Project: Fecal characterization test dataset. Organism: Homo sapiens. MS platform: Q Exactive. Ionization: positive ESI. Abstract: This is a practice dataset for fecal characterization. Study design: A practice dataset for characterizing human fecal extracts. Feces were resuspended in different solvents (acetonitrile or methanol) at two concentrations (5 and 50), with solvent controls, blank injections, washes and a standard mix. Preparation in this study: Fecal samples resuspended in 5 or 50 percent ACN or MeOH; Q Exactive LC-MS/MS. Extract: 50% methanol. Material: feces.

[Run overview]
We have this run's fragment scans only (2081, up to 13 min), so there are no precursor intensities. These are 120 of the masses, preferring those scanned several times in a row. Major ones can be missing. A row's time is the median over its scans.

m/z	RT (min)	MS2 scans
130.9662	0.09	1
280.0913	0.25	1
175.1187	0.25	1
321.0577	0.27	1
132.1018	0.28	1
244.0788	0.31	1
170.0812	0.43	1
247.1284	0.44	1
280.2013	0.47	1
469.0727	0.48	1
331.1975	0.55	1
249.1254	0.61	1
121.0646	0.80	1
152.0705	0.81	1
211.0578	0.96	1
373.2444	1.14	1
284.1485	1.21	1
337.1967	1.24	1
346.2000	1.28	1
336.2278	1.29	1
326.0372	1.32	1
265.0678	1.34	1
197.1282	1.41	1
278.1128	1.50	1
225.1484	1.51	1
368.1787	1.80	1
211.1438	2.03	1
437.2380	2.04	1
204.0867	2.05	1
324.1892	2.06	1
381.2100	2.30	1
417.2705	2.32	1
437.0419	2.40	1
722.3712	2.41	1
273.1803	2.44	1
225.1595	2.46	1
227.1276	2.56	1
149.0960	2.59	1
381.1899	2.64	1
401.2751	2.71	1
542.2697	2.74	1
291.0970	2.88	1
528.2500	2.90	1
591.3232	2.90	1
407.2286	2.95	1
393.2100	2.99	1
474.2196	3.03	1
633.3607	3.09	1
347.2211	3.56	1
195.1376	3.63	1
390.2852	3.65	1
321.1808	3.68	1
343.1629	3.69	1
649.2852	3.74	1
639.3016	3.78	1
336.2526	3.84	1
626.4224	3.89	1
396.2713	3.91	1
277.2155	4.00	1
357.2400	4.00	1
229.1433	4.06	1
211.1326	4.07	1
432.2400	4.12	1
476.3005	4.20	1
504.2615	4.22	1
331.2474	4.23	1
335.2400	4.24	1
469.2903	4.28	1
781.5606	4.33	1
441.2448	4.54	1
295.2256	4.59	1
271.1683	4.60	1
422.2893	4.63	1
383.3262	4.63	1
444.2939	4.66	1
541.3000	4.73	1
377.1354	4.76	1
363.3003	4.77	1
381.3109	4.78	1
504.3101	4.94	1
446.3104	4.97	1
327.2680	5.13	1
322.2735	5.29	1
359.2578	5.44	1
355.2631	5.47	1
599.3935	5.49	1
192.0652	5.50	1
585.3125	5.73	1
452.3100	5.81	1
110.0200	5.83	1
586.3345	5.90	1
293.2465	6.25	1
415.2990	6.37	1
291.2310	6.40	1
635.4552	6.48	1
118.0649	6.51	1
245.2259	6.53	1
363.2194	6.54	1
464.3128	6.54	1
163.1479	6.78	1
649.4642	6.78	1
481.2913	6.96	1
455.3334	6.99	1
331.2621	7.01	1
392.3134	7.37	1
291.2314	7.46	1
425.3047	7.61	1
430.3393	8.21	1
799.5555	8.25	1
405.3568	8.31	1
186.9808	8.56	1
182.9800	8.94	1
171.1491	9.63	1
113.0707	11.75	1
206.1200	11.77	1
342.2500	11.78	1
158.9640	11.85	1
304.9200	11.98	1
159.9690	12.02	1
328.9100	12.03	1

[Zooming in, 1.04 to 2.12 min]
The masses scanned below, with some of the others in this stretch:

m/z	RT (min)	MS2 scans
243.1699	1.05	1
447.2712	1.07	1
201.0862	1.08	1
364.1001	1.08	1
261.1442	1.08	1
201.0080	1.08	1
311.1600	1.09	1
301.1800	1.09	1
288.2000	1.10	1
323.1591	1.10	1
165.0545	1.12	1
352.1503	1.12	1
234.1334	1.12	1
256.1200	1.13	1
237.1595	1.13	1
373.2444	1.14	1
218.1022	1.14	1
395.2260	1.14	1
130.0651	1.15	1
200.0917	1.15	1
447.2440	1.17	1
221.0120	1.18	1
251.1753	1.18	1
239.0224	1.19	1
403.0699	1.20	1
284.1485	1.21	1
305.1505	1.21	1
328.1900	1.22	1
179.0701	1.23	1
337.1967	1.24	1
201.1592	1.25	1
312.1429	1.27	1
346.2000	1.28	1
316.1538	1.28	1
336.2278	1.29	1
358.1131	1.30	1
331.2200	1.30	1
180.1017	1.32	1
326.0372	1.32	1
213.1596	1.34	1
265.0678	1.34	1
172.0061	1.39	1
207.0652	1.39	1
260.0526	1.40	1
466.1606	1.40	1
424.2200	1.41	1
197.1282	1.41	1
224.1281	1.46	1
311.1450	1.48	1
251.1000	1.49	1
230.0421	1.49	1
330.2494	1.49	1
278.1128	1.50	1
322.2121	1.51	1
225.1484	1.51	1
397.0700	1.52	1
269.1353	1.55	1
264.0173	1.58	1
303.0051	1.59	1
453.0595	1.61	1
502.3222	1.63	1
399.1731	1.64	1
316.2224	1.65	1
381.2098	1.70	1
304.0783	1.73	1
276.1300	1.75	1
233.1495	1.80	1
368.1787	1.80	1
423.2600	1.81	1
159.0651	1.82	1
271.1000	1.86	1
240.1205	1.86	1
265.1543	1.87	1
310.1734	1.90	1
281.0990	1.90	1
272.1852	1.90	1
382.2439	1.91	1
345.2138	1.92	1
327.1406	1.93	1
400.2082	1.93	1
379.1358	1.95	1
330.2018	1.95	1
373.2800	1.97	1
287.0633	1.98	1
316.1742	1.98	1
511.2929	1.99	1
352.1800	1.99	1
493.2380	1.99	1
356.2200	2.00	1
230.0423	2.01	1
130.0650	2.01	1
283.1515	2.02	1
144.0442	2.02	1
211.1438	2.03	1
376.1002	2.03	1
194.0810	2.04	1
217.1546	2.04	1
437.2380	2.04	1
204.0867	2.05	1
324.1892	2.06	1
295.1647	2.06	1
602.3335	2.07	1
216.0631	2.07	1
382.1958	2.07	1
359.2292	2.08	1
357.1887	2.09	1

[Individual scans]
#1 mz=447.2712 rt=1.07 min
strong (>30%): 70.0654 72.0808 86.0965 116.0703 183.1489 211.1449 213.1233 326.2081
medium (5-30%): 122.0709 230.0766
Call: Fragments with one fitting formula: 122.0709 C6H8N3+, 116.0703 C5H10NO2+, 86.0965 C5H12N+, 72.0808 C4H10N+, 70.0654 C4H8N+. Possible markers: 86.0965 (leucine or isoleucine immonium), 70.0654 (proline immonium).

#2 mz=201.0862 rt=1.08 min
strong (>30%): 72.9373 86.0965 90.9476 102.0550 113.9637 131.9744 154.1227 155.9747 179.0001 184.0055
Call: Ion formula probably C8H13N2O4+. The call may need more than this one scan. Much of the strong signal is not assigned to this ion.

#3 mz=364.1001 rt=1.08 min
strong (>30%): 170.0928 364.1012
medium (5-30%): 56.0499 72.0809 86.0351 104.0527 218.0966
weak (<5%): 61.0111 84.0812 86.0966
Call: Fragments with one fitting formula: 86.0966 C5H12N+, 84.0812 C5H10N+, 72.0809 C4H10N+, 56.0499 C3H6N+. Possible markers: 86.0966 (leucine or isoleucine immonium).

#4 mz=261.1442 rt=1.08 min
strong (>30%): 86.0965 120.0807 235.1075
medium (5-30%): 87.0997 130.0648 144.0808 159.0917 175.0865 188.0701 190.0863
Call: Ion formula probably C11H21N2O5+. Estimated probability 0.53. Class: Carboxylic acids and derivatives.
Fragment ions: 190.0863 C11H12NO2+; 175.0865 C10H11N2O+; 159.0917 C10H11N2+; 144.0808 C10H10N+; 130.0648 C9H8N+; 120.0807 C8H10N+; 86.0965 C5H12N+ loss of C6H9NO5

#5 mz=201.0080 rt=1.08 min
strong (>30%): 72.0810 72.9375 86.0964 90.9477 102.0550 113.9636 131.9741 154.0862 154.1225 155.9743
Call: Reads as iron adduct ion (FeC6H11NO3+). Estimated probability 0.94.

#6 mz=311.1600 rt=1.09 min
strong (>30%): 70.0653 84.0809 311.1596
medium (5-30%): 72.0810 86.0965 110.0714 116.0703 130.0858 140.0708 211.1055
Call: Ion formula probably C15H23N2O5+. This ion alone may not settle the call. Estimated probability 0.81.
Fragment ions: 311.1596 C15H23N2O5+ (precursor); 140.0708 C7H10NO2+ loss of C8H13NO3; 130.0858 C6H12NO2+ loss of C9H11NO3; 116.0703 C5H10NO2+ loss of C10H13NO3; 86.0965 C5H12N+; 84.0809 C5H10N+; 72.0810 C4H10N+; 70.0653 C4H8N+

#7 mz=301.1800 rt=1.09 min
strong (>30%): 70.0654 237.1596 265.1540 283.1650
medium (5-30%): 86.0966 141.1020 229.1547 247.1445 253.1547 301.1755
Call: Fragments with one fitting formula: 141.1020 C7H13N2O+, 86.0966 C5H12N+, 70.0654 C4H8N+. Possible markers: 86.0966 (leucine or isoleucine immonium), 70.0654 (proline immonium).

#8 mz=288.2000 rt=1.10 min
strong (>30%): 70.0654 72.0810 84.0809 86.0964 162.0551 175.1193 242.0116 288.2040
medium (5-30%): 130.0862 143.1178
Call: Fragments with one fitting formula: 130.0862 C6H12NO2+, 86.0964 C5H12N+, 84.0809 C5H10N+, 72.0810 C4H10N+, 70.0654 C4H8N+. Possible markers: 86.0964 (leucine or isoleucine immonium), 84.0809 (lysine or pipecolate immonium), 70.0654 (proline immonium).

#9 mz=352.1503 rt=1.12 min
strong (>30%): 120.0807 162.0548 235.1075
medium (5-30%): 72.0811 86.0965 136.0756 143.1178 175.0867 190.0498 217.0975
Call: Ranked ion formulas (unconfirmed): C16H22N3O6+, score 0.35. Fragments with one fitting formula: 143.1178 C7H15N2O+, 136.0756 C8H10NO+, 120.0807 C8H10N+, 86.0965 C5H12N+, 72.0811 C4H10N+. Possible markers: 120.0807 (phenylalanine immonium).

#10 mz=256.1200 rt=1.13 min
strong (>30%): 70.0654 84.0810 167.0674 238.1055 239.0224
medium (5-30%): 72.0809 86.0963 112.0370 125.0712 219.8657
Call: Fragments with one fitting formula: 125.0712 C6H9N2O+, 86.0963 C5H12N+, 84.0810 C5H10N+, 72.0809 C4H10N+, 70.0654 C4H8N+. Possible markers: 86.0963 (leucine or isoleucine immonium), 84.0810 (lysine or pipecolate immonium), 70.0654 (proline immonium).

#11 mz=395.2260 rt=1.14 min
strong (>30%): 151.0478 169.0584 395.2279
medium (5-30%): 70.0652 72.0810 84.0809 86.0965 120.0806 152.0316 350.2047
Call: Likely formula C17H32N4O5 ([M+Na]+, ion C17H32N4NaO5+). Estimated probability 0.90.
Fragment ions: 395.2279 C17H32N4NaO5+ (precursor); 350.2047 C16H29N3NaO4+ loss of CH3NO; 169.0584 C5H10N2NaO3+; 152.0316 C5H7NNaO3+; 151.0478 C5H8N2NaO2+; 120.0806 C8H10N+; 86.0965 C5H12N+; 84.0809 C5H10N+; 72.0810 C4H10N+; 70.0652 C4H8N+

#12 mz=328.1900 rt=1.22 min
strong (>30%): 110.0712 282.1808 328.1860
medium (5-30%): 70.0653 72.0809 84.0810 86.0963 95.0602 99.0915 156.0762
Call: Fragments with one fitting formula: 110.0712 C5H8N3+, 99.0915 C5H11N2+, 95.0602 C5H7N2+, 86.0963 C5H12N+, 84.0810 C5H10N+, 72.0809 C4H10N+, 70.0653 C4H8N+. Possible markers: 110.0712 (histidine immonium), 70.0653 (proline immonium).

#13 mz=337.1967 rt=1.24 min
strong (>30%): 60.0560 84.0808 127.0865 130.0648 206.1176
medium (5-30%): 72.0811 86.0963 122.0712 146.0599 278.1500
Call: Fragments with one fitting formula: 130.0648 C9H8N+, 127.0865 C6H11N2O+, 122.0712 C6H8N3+, 86.0963 C5H12N+, 84.0808 C5H10N+, 72.0811 C4H10N+. Possible markers: 130.0648 (indole methylene), 84.0808 (lysine or pipecolate immonium).

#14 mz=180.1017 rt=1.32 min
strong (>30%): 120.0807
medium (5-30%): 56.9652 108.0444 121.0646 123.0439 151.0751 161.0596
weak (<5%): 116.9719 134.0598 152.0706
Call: Likely formula C10H13NO2 ([M+H]+, ion C10H14NO2+). Estimated probability 0.88.
Fragment ions: 152.0706 C8H10NO2+ loss of C2H4; 151.0751 C9H11O2+ loss of CH3N; 134.0598 C8H8NO+ loss of C2H6O; 123.0439 C7H7O2+ loss of C3H7N; 121.0646 C8H9O+ loss of C2H5NO; 120.0807 C8H10N+ loss of C2H4O2; 108.0444 C6H6NO+ loss of C4H8O

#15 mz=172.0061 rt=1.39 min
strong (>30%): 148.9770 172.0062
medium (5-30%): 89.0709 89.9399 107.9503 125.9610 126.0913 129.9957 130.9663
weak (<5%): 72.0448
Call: Precursor loses C2H2O to 129.9957.

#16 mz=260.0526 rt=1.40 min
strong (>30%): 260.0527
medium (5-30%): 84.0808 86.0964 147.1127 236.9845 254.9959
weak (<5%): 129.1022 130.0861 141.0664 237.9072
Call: Ion formula probably C6H15NO8P+. The call may need more than this one scan.

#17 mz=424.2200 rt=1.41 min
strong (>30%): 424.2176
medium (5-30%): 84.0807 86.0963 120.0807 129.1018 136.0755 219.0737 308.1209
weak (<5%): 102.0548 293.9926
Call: Fragments with one fitting formula: 136.0755 C8H10NO+, 120.0807 C8H10N+, 102.0548 C4H8NO2+, 86.0963 C5H12N+, 84.0807 C5H10N+. Possible markers: 136.0755 (tyrosine immonium), 120.0807 (phenylalanine immonium), 86.0963 (leucine or isoleucine immonium).

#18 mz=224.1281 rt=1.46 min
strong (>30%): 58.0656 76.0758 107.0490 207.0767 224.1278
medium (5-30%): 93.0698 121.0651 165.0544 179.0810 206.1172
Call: The ion is C12H18NO3+. Estimated probability 1.00. Class: Phenols.
Fragment ions: 224.1278 C12H18NO3+ (precursor); 206.1172 C12H16NO2+ loss of H2O; 165.0544 C9H9O3+ loss of C3H9N; 121.0651 C8H9O+ loss of C4H9NO2; 107.0490 C7H7O+ loss of C5H11NO2; 93.0698 C7H9+ loss of C5H9NO3; 76.0758 C3H10NO+ loss of C9H8O2; 58.0656 C3H8N+ loss of C9H10O3

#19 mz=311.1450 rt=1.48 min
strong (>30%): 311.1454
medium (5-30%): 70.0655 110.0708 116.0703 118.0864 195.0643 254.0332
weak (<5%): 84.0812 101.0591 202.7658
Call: Ranked ion formulas (unconfirmed): C11H23N2O8+, score 0.14. Fragments with one fitting formula: 118.0864 C5H12NO2+, 116.0703 C5H10NO2+, 110.0708 C5H8N3+, 84.0812 C5H10N+, 70.0655 C4H8N+. Possible markers: 110.0708 (histidine immonium), 84.0812 (lysine or pipecolate immonium), 70.0655 (proline immonium).

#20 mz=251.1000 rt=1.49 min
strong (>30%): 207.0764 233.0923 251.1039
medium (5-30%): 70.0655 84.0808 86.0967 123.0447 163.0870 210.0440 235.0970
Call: Fragments with one fitting formula: 123.0447 C7H7O2+, 86.0967 C5H12N+, 84.0808 C5H10N+, 70.0655 C4H8N+. Possible markers: 86.0967 (leucine or isoleucine immonium).

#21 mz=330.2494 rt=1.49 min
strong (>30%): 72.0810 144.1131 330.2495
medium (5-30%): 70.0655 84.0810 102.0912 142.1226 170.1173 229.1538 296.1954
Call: Ion formula probably C15H32N5O3+. Estimated probability 0.75. Class: Carboxylic acids and derivatives.
Fragment ions: 330.2495 C15H32N5O3+ (precursor); 229.1538 C11H21N2O3+ loss of C4H11N3; 170.1173 C9H16NO2+ loss of C6H16N4O; 144.1131 C6H14N3O+ loss of C9H18N2O2; 142.1226 C8H16NO+ loss of C7H16N4O2; 102.0912 C5H12NO+; 84.0810 C5H10N+; 72.0810 C4H10N+; 70.0655 C4H8N+

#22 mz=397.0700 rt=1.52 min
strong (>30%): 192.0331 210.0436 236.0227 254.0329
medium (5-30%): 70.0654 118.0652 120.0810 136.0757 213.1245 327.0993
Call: Ranked ion formulas (unconfirmed): C16H17N2O8S+, score 0.16. Fragments with one fitting formula: 136.0757 C8H10NO+, 120.0810 C8H10N+, 118.0652 C8H8N+, 70.0654 C4H8N+. Possible markers: 70.0654 (proline immonium).

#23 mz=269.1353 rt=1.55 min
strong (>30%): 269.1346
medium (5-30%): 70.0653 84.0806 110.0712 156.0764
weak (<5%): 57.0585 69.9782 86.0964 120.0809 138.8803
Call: Ranked ion formulas (unconfirmed): C10H17N6O3+, score 0.35. Fragments with one fitting formula: 156.0764 C6H10N3O2+, 110.0712 C5H8N3+, 86.0964 C5H12N+, 84.0806 C5H10N+, 70.0653 C4H8N+. Possible markers: 110.0712 (histidine immonium), 86.0964 (leucine or isoleucine immonium), 84.0806 (lysine or pipecolate immonium).

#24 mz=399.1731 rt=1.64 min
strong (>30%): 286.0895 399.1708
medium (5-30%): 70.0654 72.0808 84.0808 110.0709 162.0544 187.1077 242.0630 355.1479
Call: Ranked ion formulas (unconfirmed): C22H27N2O3S+, score 0.63. Top candidate: [M+H]+ of C22H26N2O3S. Assuming C22H27N2O3S+: fragment formulas: 355.1479 C20H23N2O2S+, 286.0895 C16H16NO2S+, 242.0630 C14H12NOS+, 187.1077 C8H15N2O3+, 162.0544 C9H8NO2+, 84.0808 C5H10N+, 72.0808 C4H10N+, 70.0654 C4H8N+.

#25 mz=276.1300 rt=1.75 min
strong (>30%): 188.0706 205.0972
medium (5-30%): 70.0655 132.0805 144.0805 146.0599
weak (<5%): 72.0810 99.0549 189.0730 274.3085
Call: Fragments with one fitting formula: 132.0805 C9H10N+, 70.0655 C4H8N+.

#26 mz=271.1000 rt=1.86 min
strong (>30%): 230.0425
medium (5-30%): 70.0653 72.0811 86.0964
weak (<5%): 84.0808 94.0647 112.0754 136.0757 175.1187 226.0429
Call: Fragments with one fitting formula: 70.0653 C4H8N+. Possible markers: 70.0653 (proline immonium).

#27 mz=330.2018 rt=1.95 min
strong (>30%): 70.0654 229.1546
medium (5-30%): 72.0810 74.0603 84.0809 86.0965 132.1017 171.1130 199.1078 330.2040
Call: Likely formula C15H27N3O5 ([M+H]+, ion C15H28N3O5+). Estimated probability 1.00. Class: Carboxylic acids and derivatives.
Structure candidates for C15H27N3O5 [M+H]+, most likely first: Thr-Pro-Ile, CCC(C)C(NC(=O)C1CCCN1C(=O)C(N)C(C)O)C(=O)O: 27%; Thr-Pro-Leu, CC(C)CC(NC(=O)C1CCCN1C(=O)C(N)C(C)O)C(=O)O: 15%; something else: 58%
Fragment ions: 330.2040 C15H28N3O5+ (precursor); 229.1546 C11H21N2O3+ loss of C4H7NO2; 199.1078 C9H15N2O3+ loss of C6H13NO2; 171.1130 C8H15N2O2+ loss of C7H13NO3; 132.1017 C6H14NO2+ loss of C9H14N2O3; 86.0965 C5H12N+; 84.0809 C5H10N+; 74.0603 C3H8NO+; 72.0810 C4H10N+; 70.0654 C4H8N+

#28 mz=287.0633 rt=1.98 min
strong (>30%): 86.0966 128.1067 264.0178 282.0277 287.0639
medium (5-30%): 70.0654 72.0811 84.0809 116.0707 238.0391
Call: Fragments with one fitting formula: 116.0707 C5H10NO2+, 86.0966 C5H12N+, 84.0809 C5H10N+, 72.0811 C4H10N+, 70.0654 C4H8N+. Possible markers: 86.0966 (leucine or isoleucine immonium), 70.0654 (proline immonium).

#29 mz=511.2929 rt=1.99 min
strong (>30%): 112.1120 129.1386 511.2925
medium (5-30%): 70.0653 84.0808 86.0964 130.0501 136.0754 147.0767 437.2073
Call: Ranked ion formulas (unconfirmed): C28H39N4O5+, score 0.10. Fragments with one fitting formula: 147.0767 C5H11N2O3+, 136.0754 C8H10NO+, 130.0501 C5H8NO3+, 129.1386 C7H17N2+, 112.1120 C7H14N+, 86.0964 C5H12N+, 84.0808 C5H10N+, 70.0653 C4H8N+. Possible markers: 136.0754 (tyrosine immonium), 86.0964 (leucine or isoleucine immonium), 84.0808 (lysine or pipecolate immonium).

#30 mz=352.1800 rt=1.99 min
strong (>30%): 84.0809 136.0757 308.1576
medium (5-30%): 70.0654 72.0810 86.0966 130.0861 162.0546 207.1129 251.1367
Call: Fragments with one fitting formula: 136.0757 C8H10NO+, 130.0861 C6H12NO2+, 86.0966 C5H12N+, 84.0809 C5H10N+, 72.0810 C4H10N+, 70.0654 C4H8N+. Possible markers: 136.0757 (tyrosine immonium), 86.0966 (leucine or isoleucine immonium), 84.0809 (lysine or pipecolate immonium).

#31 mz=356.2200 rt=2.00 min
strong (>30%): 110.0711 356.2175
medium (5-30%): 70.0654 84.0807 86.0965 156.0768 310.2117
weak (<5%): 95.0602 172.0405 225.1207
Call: Fragments with one fitting formula: 156.0768 C6H10N3O2+, 110.0711 C5H8N3+, 95.0602 C5H7N2+, 86.0965 C5H12N+, 84.0807 C5H10N+, 70.0654 C4H8N+. Possible markers: 110.0711 (histidine immonium), 86.0965 (leucine or isoleucine immonium), 84.0807 (lysine or pipecolate immonium).

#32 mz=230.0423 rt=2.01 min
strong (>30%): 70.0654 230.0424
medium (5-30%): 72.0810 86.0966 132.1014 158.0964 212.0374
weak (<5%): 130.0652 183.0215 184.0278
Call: Ion formula probably C10H9NNaO4+. This ion alone may not settle the call.

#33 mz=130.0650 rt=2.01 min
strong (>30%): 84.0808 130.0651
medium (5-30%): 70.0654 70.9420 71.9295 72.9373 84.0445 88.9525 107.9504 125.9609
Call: Ion formula probably C9H8N+. The call may need more than this one scan. Much of the strong signal is not assigned to this ion.

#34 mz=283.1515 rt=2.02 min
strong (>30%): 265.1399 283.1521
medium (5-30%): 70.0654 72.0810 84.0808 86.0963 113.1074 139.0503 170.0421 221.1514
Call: Fragments with one fitting formula: 113.1074 C6H13N2+, 86.0963 C5H12N+, 84.0808 C5H10N+, 72.0810 C4H10N+, 70.0654 C4H8N+. Possible markers: 86.0963 (leucine or isoleucine immonium), 84.0808 (lysine or pipecolate immonium), 70.0654 (proline immonium).

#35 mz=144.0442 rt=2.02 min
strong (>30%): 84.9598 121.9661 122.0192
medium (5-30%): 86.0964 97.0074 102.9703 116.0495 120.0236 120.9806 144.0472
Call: Ion formula probably C9H6NO+. This ion alone may not settle the call. Much of the strong signal is not assigned to this ion.

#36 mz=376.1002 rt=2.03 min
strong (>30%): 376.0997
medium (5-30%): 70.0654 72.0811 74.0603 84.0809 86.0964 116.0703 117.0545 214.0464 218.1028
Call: Ranked ion formulas (unconfirmed): C16H19NNaO8+, score 0.37. Fragments with one fitting formula: 117.0545 C5H9O3+, 116.0703 C5H10NO2+, 86.0964 C5H12N+, 84.0809 C5H10N+, 74.0603 C3H8NO+, 72.0811 C4H10N+, 70.0654 C4H8N+. Possible markers: 86.0964 (leucine or isoleucine immonium), 84.0809 (lysine or pipecolate immonium), 70.0654 (proline immonium).

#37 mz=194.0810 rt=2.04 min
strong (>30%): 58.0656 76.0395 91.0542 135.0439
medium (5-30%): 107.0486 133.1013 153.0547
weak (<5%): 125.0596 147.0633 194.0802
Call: Likely Phenylacetylglycine, O=C(O)CNC(=O)Cc1ccccc1 (C10H11NO3, [M+H]+). Estimated probability 0.89. Class: Carboxylic acids and derivatives.
Structure candidates for C10H11NO3 [M+H]+, most likely first: Phenylacetylglycine, O=C(O)CNC(=O)Cc1ccccc1: 89%; something else: 11%
Fragment ions: 194.0802 C10H12NO3+ (precursor); 153.0547 C8H9O3+ loss of C2H3N; 135.0439 C8H7O2+ loss of C2H5NO; 125.0596 C7H9O2+ loss of C3H3NO; 107.0486 C7H7O+ loss of C3H5NO2; 91.0542 C7H7+ benzyl/tropylium; 76.0395 C2H6NO2+ loss of C8H6O; 58.0656 C3H8N+ loss of C7H4O3

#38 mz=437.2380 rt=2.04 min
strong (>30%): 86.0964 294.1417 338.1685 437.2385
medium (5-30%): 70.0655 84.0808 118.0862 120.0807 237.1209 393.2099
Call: Ion formula probably C19H34N4NaO6+. This ion alone may not settle the call. Estimated probability 0.71.
Fragment ions: 437.2385 C19H34N4NaO6+ (precursor); 393.2099 C17H30N4NaO5+ loss of C2H4O; 338.1685 C14H25N3NaO5+ loss of C5H9NO; 294.1417 C12H21N3NaO4+ loss of C7H13NO2; 237.1209 C10H18N2NaO3+; 120.0807 C8H10N+; 118.0862 C5H12NO2+; 86.0964 C5H12N+; 84.0808 C5H10N+; 70.0655 C4H8N+

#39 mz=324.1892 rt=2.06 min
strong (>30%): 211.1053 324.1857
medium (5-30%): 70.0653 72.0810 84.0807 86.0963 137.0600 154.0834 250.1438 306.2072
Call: Fragments with one fitting formula: 86.0963 C5H12N+, 84.0807 C5H10N+, 72.0810 C4H10N+, 70.0653 C4H8N+. Possible markers: 84.0807 (lysine or pipecolate immonium), 70.0653 (proline immonium).

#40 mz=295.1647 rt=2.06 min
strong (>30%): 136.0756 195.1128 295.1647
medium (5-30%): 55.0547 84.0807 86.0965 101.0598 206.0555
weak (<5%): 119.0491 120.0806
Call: Likely formula C15H22N2O4 ([M+H]+, ion C15H23N2O4+). Estimated probability 0.95. Class: Carboxylic acids and derivatives.
Structure candidates for C15H22N2O4 [M+H]+, most likely first: H-Tyr-Ile-OH, CCC(C)C(NC(=O)C(N)Cc1ccc(O)cc1)C(=O)O: 15%; H-Tyr-Leu-OH, CC(C)CC(NC(=O)C(N)Cc1ccc(O)cc1)C(=O)O: 9%; something else: 76%
Fragment ions: 295.1647 C15H23N2O4+ (precursor); 195.1128 C10H15N2O2+ loss of C5H8O2; 136.0756 C8H10NO+ loss of C7H13NO3; 120.0806 C8H10N+ loss of C7H13NO4; 119.0491 C8H7O+ loss of C7H16N2O3; 101.0598 C5H9O2+ loss of C10H14N2O2; 86.0965 C5H12N+; 84.0807 C5H10N+; 55.0547 C4H7+

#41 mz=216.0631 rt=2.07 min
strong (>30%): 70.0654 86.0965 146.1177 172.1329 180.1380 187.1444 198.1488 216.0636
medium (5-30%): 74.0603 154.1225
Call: Appears at about the same time as scan 37, and the two masses fit one molecule, C10H11NO3, as [M+H]+ there and [M+Na]+ here. That would make the ion C10H11NNaO3+.

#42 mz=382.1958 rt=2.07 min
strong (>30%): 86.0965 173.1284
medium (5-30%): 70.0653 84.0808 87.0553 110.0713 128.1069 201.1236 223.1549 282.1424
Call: Likely formula C18H27N3O6 ([M+H]+, ion C18H28N3O6+). Estimated probability 0.98. Class: Polypeptides.
Fragment ions: 201.1236 C9H17N2O3+ loss of C9H11NO3; 173.1284 C8H17N2O2+; 128.1069 C7H14NO+; 110.0713 C5H8N3+; 87.0553 C3H7N2O+; 86.0965 C5H12N+; 84.0808 C5H10N+; 70.0653 C4H8N+

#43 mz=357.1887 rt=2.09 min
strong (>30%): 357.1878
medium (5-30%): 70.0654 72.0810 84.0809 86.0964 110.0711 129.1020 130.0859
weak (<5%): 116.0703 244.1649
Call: Fragments with one fitting formula: 129.1020 C6H13N2O+, 116.0703 C5H10NO2+, 110.0711 C5H8N3+, 86.0964 C5H12N+, 84.0809 C5H10N+, 72.0810 C4H10N+, 70.0654 C4H8N+. Possible markers: 110.0711 (histidine immonium), 86.0964 (leucine or isoleucine immonium), 84.0809 (lysine or pipecolate immonium).

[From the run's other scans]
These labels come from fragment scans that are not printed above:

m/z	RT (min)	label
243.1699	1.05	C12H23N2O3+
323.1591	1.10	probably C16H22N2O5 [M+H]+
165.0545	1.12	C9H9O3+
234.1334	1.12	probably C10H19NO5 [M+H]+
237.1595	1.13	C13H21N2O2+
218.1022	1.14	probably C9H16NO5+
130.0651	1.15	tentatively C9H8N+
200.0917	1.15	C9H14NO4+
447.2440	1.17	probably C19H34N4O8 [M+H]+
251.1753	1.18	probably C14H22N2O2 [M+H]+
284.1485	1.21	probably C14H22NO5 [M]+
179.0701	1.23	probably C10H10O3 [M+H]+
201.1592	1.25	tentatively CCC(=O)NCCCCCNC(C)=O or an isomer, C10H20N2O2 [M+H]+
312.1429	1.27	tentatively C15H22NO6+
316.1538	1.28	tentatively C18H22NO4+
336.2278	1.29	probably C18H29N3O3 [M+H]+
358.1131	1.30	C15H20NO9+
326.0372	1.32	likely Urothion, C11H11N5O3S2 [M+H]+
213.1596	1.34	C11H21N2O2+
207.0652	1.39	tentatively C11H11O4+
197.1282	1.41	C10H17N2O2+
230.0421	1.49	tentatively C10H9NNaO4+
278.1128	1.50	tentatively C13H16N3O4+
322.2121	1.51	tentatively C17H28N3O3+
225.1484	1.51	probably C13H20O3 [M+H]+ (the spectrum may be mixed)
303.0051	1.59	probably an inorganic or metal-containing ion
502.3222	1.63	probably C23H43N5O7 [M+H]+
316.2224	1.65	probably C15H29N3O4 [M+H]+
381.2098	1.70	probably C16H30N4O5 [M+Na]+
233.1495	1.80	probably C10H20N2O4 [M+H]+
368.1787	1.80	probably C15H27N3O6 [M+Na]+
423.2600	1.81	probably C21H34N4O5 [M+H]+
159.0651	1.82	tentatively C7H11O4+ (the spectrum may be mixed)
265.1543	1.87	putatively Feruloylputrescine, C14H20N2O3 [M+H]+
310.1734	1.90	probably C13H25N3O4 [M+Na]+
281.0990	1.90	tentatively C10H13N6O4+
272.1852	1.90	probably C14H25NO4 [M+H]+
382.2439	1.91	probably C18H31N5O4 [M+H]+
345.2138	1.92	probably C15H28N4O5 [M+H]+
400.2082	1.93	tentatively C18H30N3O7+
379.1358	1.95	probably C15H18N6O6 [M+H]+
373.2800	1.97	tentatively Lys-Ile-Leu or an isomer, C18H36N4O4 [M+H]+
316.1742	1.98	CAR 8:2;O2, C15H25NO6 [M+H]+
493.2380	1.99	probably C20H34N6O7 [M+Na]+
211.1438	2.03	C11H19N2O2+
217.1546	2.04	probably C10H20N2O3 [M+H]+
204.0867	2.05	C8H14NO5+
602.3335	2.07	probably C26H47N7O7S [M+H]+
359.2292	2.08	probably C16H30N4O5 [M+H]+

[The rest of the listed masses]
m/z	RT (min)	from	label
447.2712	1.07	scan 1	unknown
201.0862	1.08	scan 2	tentatively C8H13N2O4+ (the spectrum may be mixed)
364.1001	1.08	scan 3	unknown
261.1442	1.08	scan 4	tentatively C11H21N2O5+
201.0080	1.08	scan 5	probably an iron adduct ion
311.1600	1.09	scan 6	tentatively C15H23N2O5+
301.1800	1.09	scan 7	unknown
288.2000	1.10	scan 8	unknown
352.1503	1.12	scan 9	unknown
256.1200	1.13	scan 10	unknown
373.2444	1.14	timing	probably [M+H]+ of the molecule that gives 395.2260 (C17H32N4O5)
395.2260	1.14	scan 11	probably C17H32N4O5 [M+Na]+
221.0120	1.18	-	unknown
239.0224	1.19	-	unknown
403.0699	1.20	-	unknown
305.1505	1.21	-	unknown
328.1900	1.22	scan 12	unknown
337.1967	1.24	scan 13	unknown
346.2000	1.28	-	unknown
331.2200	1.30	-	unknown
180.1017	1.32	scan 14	probably C10H13NO2 [M+H]+
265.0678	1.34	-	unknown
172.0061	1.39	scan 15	unknown
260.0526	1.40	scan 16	tentatively C6H15NO8P+
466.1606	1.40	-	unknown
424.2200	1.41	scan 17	unknown
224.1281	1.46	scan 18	C12H18NO3+
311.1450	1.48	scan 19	unknown
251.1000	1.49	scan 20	unknown
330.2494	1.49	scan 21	tentatively C15H32N5O3+
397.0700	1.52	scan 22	unknown
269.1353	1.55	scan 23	unknown
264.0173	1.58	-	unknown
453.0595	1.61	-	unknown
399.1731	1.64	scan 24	unknown
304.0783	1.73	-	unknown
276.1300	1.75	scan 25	unknown
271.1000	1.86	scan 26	unknown
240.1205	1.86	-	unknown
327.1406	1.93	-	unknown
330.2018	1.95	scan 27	probably C15H27N3O5 [M+H]+
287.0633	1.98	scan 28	unknown
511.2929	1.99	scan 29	unknown
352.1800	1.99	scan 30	unknown
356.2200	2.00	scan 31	unknown
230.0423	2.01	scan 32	tentatively C10H9NNaO4+
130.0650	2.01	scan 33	tentatively C9H8N+ (the spectrum may be mixed)
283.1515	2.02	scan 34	unknown
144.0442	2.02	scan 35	tentatively C9H6NO+ (the spectrum may be mixed)
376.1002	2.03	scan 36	unknown
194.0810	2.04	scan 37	likely Phenylacetylglycine, C10H11NO3 [M+H]+
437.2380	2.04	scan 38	tentatively C19H34N4NaO6+
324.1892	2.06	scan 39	unknown
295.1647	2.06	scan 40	probably C15H22N2O4 [M+H]+
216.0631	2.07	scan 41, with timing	probably [M+Na]+ of the molecule that gives 194.0810 (likely Phenylacetylglycine)
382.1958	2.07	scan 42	probably C18H27N3O6 [M+H]+
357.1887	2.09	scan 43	unknown

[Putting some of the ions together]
- At 1.14 min, 2 masses probably come from one molecule, C17H32N4O5: 395.2260 [M+Na]+ and 373.2444 [M+H]+.
- At 2.04 min, 2 masses probably come from one molecule, likely Phenylacetylglycine (C10H11NO3): 194.0810 [M+H]+ and 216.0631 [M+Na]+.